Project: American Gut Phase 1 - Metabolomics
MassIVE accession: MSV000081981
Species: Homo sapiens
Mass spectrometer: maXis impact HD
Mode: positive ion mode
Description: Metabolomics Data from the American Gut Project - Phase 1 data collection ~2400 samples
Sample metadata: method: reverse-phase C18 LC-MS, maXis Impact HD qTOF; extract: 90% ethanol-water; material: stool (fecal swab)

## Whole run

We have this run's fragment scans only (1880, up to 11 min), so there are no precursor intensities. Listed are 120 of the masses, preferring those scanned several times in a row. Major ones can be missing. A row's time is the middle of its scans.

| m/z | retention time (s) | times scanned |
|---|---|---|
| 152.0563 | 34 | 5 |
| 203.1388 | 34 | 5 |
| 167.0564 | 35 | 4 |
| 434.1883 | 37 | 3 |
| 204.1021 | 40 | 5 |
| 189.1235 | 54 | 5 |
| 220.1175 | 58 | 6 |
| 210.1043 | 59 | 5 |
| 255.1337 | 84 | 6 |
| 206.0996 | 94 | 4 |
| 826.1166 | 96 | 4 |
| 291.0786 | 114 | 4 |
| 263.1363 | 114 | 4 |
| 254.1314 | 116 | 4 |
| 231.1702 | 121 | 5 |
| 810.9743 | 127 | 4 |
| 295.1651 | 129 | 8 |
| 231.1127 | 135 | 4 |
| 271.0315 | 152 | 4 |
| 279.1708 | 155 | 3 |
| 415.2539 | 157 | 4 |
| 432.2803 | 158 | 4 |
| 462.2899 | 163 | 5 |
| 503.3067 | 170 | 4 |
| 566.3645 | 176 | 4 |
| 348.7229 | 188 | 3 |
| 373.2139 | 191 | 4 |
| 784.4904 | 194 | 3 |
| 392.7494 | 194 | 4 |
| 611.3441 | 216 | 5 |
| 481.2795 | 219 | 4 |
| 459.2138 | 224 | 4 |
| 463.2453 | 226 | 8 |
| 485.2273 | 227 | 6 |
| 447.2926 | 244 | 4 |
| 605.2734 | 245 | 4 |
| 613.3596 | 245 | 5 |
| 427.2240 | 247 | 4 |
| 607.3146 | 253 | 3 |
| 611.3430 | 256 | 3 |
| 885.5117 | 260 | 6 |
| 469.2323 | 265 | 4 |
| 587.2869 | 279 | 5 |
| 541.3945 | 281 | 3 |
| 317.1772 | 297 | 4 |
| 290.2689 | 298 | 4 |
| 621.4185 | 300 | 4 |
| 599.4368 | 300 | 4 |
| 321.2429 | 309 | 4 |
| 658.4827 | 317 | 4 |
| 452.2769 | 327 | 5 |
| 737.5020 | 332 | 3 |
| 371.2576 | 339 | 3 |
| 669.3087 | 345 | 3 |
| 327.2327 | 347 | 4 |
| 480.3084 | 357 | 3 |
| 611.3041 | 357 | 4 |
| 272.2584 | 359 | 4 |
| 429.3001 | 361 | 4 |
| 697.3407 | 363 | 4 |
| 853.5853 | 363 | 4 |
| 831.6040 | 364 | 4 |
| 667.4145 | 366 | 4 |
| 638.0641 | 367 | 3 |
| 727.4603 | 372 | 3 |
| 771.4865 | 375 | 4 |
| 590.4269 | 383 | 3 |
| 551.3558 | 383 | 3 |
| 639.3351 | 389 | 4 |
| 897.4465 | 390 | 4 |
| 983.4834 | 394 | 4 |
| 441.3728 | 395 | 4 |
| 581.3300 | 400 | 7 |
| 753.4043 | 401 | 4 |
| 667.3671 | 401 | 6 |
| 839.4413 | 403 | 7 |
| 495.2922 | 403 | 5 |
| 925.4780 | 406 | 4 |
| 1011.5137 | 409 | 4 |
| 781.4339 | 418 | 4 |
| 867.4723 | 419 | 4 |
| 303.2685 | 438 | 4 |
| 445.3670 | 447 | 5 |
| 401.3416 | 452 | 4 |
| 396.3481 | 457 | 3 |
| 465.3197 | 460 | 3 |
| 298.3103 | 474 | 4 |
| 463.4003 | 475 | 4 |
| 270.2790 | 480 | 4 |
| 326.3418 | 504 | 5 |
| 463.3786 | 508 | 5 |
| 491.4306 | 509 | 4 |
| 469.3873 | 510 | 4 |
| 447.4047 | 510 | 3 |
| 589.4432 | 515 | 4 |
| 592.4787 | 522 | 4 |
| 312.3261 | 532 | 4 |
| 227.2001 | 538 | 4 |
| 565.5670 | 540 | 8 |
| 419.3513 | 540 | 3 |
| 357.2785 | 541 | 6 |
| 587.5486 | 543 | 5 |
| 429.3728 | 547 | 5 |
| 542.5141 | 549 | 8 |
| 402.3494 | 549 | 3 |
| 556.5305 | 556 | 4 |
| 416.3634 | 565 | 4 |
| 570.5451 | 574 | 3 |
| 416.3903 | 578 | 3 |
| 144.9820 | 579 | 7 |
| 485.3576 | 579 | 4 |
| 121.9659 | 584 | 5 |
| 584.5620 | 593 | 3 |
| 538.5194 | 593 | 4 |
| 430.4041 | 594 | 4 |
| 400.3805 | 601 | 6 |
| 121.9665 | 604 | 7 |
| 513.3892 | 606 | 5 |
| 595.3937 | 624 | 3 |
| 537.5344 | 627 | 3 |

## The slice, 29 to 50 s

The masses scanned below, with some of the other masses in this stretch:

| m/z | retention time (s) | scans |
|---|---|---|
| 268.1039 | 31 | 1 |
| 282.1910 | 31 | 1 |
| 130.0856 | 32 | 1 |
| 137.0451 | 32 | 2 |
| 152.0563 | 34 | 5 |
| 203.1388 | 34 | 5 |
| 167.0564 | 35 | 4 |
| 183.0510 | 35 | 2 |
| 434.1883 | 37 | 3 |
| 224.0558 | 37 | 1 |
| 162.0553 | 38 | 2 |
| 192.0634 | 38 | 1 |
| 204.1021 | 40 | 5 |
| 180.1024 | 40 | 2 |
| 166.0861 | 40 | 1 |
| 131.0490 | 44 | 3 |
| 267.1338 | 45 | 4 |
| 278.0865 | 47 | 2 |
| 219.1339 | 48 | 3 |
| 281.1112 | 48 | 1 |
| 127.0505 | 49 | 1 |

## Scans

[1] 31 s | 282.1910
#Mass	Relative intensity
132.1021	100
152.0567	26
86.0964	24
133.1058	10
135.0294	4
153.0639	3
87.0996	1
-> Ion C12H28NO6+, likely [M+H]+ of C12H27NO6; structure open. (p = 0.96).
Ranked candidates for C12H27NO6 [M+H]+: OCCOCCOCCOCCN(CCO)CCO: 12% | OCCOCCNCCOCCOCCOCCO: 6% | not listed: 82%
Assigned peaks: 132.1021 C6H14NO2+ | 86.0964 C5H12N+

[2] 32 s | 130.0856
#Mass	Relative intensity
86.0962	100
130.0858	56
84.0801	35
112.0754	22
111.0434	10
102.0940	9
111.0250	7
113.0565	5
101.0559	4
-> Ion C6H12NO2+, likely [M+H]+ of C6H11NO2; structure open. (p = 0.79).
Assigned peaks: 130.0858 C6H12NO2+ precursor | 112.0754 C6H10NO+ loss of H2O | 86.0962 C5H12N+ loss of CO2 | 84.0801 C5H10N+ loss of CH2O2

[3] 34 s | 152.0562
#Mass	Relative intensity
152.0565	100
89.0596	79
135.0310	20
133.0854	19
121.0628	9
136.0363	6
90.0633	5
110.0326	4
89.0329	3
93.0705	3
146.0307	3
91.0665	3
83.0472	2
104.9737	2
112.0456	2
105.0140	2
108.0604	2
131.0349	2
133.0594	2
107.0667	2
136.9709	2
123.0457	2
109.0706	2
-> Ion formula C5H6N5O+; adduct and structure open.

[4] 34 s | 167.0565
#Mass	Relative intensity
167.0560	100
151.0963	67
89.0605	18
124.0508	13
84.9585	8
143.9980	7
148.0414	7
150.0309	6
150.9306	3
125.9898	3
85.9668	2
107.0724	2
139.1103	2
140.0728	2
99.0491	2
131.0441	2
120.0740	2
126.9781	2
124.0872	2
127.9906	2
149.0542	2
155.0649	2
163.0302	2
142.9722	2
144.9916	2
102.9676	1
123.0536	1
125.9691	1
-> Ion C6H7N4O2+, likely [M+H]+ of C6H6N4O2; structure open.

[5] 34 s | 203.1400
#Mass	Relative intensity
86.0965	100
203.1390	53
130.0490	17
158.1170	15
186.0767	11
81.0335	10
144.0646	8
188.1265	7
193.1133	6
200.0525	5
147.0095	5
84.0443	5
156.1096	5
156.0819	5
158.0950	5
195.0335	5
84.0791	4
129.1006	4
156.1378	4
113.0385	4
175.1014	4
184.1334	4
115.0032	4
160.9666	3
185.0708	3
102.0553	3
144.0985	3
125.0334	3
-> Ion C9H19N2O3+, likely [M+H]+ of C9H18N2O3; structure open. (p = 0.79). Likely class: Carboxylic acids and derivatives. This scan alone may not settle the call.
Assigned peaks: 203.1390 C9H19N2O3+ precursor | 158.1170 C8H16NO2+ loss of CH3NO | 144.0646 C6H10NO3+ loss of C3H9N | 130.0490 C5H8NO3+ loss of C4H11N | 86.0965 C5H12N+ | 84.0443 C4H6NO+ | 81.0335 C5H5O+

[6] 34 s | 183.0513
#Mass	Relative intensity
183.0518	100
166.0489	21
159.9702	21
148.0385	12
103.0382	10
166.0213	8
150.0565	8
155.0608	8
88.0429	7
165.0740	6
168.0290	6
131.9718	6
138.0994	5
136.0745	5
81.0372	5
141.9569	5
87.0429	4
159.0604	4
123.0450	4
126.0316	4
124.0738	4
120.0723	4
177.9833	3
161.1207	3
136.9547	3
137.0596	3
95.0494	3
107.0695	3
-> Ion C6H7N4O3+, likely [M+H]+ of C6H6N4O3; structure open.

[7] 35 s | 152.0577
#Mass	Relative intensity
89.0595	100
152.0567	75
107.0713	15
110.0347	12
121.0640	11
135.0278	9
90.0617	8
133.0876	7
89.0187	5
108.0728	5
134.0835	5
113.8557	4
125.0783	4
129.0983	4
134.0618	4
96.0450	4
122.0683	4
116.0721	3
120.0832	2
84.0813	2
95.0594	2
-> Ion formula C5H6N5O+; adduct and structure open. This scan alone may not settle the call. Some main peaks are unassigned, so the spectrum may be mixed.

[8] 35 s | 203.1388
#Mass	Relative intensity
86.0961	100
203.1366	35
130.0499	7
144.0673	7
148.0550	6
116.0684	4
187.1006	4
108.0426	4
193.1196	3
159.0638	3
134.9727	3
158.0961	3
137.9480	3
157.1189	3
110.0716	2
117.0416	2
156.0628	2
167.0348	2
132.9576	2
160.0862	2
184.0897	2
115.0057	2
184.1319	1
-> Ion C9H19N2O3+, likely [M+H]+ of C9H18N2O3; structure open. (p = 0.91). Likely class: Carboxylic acids and derivatives. This scan alone may not settle the call.
Assigned peaks: 203.1366 C9H19N2O3+ precursor | 130.0499 C5H8NO3+ loss of C4H11N | 86.0961 C5H12N+

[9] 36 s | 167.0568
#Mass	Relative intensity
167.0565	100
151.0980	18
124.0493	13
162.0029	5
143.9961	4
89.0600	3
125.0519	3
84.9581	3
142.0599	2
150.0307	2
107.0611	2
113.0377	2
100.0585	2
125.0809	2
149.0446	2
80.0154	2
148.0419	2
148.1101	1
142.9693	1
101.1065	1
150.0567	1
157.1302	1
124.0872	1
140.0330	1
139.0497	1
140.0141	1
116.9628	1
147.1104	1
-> Ion formula C6H7N4O2+; adduct and structure open. This scan alone may not settle the call.

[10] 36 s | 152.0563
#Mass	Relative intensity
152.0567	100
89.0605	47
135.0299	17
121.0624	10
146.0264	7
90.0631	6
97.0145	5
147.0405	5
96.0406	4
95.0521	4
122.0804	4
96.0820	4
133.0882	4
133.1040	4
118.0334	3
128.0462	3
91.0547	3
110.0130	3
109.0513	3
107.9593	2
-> Ion formula C5H6N5O+; adduct and structure open.

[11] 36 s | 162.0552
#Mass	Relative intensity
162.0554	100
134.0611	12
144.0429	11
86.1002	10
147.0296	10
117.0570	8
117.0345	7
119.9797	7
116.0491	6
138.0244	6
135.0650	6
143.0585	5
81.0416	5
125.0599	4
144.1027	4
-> Ion C9H8NO2+, likely [M+H]+ of C9H7NO2; structure open.

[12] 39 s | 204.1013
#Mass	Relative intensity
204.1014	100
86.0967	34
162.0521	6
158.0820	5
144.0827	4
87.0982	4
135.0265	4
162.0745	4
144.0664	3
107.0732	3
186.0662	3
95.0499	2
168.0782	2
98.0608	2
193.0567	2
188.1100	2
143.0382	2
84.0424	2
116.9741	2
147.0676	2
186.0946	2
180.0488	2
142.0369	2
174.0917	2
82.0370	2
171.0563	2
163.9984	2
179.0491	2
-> Ion formula probably C12H14NO2+.

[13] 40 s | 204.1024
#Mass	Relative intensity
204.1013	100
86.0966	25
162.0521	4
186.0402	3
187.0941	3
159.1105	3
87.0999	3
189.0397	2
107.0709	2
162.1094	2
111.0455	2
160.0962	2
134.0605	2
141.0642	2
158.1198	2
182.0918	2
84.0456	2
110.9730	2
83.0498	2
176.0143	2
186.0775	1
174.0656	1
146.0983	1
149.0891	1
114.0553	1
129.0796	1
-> Ion formula probably C12H14NO2+. This scan alone may not settle the call.

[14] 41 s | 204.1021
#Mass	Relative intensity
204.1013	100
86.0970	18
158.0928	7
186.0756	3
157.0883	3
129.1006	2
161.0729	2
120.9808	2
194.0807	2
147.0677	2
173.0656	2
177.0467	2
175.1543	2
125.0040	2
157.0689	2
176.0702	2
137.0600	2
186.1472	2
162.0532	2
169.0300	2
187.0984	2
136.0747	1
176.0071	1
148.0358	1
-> Ion formula probably C12H14NO2+.

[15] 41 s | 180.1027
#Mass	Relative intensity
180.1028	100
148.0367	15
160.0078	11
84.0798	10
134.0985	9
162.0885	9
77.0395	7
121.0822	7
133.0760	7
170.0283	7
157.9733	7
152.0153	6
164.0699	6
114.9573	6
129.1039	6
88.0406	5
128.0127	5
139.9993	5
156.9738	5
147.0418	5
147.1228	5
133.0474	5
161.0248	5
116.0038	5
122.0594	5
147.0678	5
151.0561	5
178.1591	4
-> Ion formula probably C10H14NO2+. This scan alone may not settle the call.

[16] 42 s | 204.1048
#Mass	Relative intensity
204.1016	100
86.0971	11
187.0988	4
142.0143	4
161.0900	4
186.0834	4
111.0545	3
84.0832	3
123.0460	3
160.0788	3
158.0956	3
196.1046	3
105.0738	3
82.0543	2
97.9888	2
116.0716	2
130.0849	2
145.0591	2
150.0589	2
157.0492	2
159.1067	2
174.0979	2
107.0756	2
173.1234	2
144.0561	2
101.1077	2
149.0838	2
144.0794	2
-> Small ions: 86.0971 C5H12N+.

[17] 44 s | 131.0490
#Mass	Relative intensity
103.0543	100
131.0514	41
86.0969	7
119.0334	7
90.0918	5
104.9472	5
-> Ion C9H7O+, likely [M+H]+ of C9H6O; structure open. (p = 0.89).
Ranked candidates: Cinnamic acid, O=C(O)C=Cc1ccccc1 as [M+H-H2O]+: 19% | 2H-cyclopropa[g][1]benzofuran, C1=c2ccc3c(c21)OCC=3 as [M+H]+: 3% | not listed: 78%
Assigned peaks: 103.0543 C8H7+ loss of CO

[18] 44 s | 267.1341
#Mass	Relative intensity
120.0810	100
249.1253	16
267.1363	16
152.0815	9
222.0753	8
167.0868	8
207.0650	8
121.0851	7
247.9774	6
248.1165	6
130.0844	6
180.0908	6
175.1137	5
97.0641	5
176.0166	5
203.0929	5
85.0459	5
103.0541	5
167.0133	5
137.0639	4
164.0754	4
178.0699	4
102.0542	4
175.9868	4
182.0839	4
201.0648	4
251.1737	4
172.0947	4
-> Ion formula probably C13H19N2O4+. (p = 0.59).
Assigned peaks: 267.1363 C13H19N2O4+ precursor | 222.0753 C11H12NO4+ loss of C2H7N | 207.0650 C11H11O4+ loss of C2H8N2 | 201.0648 C11H9N2O2+ | 120.0810 C8H10N+ | 103.0541 C8H7+ | 102.0542 C4H8NO2+ | 97.0641 C6H9O+

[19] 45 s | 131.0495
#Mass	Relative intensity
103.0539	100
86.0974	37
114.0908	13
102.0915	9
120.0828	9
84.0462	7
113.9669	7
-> Precursor loses CO to 103.0539. Small ions: 103.0539 C8H7+.

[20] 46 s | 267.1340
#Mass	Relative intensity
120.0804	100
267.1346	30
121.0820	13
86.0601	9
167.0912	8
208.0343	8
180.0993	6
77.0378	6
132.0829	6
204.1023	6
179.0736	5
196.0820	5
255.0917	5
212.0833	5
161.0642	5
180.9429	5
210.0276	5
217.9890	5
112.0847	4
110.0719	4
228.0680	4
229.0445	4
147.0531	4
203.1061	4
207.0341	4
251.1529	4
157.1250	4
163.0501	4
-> Ion formula probably C13H19N2O4+. (p = 0.69). Likely class: Carboxylic acids and derivatives.
Assigned peaks: 267.1346 C13H19N2O4+ precursor | 204.1023 C12H14NO2+ loss of CH5NO2 | 120.0804 C8H10N+ | 86.0601 C4H8NO+ | 77.0378 C6H5+

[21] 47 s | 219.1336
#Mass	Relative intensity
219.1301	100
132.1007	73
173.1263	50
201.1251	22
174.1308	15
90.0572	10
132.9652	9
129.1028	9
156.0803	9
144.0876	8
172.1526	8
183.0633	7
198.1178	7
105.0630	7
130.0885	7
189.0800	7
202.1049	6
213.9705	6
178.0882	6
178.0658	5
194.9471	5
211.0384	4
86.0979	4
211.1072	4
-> Small ions: 129.1028 C6H13N2O+.

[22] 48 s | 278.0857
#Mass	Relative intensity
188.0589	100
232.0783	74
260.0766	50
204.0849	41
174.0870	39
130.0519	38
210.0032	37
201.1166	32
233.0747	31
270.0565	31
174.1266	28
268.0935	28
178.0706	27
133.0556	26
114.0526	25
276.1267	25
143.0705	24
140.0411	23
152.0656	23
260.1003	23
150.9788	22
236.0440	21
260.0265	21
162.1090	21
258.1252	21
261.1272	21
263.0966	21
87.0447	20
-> Precursor loses C2H2O3 to 204.0849. Small ions: 174.0870 C6H12N3O3+, 143.0705 C7H11O3+, 87.0447 C4H7O2+.

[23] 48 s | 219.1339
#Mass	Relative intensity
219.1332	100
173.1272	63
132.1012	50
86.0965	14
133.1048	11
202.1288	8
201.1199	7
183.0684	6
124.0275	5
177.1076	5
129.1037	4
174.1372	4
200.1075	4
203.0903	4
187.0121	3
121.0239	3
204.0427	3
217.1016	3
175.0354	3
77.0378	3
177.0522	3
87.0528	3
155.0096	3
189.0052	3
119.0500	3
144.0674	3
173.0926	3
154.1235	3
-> Ion formula C9H19N2O4+; adduct and structure open. This scan alone may not settle the call.

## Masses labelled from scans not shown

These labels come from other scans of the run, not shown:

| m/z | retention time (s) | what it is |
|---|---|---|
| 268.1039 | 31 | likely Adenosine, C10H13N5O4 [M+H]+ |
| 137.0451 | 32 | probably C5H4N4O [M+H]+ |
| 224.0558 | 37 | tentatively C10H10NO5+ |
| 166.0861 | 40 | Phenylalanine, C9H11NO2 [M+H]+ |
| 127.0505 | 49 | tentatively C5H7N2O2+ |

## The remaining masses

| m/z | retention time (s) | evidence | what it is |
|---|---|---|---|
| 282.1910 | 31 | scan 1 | probably C12H27NO6 [M+H]+ |
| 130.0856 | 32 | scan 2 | probably C6H11NO2 [M+H]+ |
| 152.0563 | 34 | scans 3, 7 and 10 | probably C5H6N5O+ |
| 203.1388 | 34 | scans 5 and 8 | probably C9H18N2O3 [M+H]+ |
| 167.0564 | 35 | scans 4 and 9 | probably C6H6N4O2 [M+H]+ |
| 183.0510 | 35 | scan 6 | probably C6H6N4O3 [M+H]+ |
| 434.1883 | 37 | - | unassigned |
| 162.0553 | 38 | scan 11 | probably C9H7NO2 [M+H]+ |
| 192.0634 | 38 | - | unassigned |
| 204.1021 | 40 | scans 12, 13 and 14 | tentatively C12H14NO2+ |
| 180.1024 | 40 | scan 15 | tentatively C10H14NO2+ |
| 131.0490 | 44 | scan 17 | probably C9H6O [M+H]+ |
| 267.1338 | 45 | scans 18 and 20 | tentatively C13H19N2O4+ |
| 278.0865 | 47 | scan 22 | unassigned |
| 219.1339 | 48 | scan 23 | probably C9H19N2O4+ |
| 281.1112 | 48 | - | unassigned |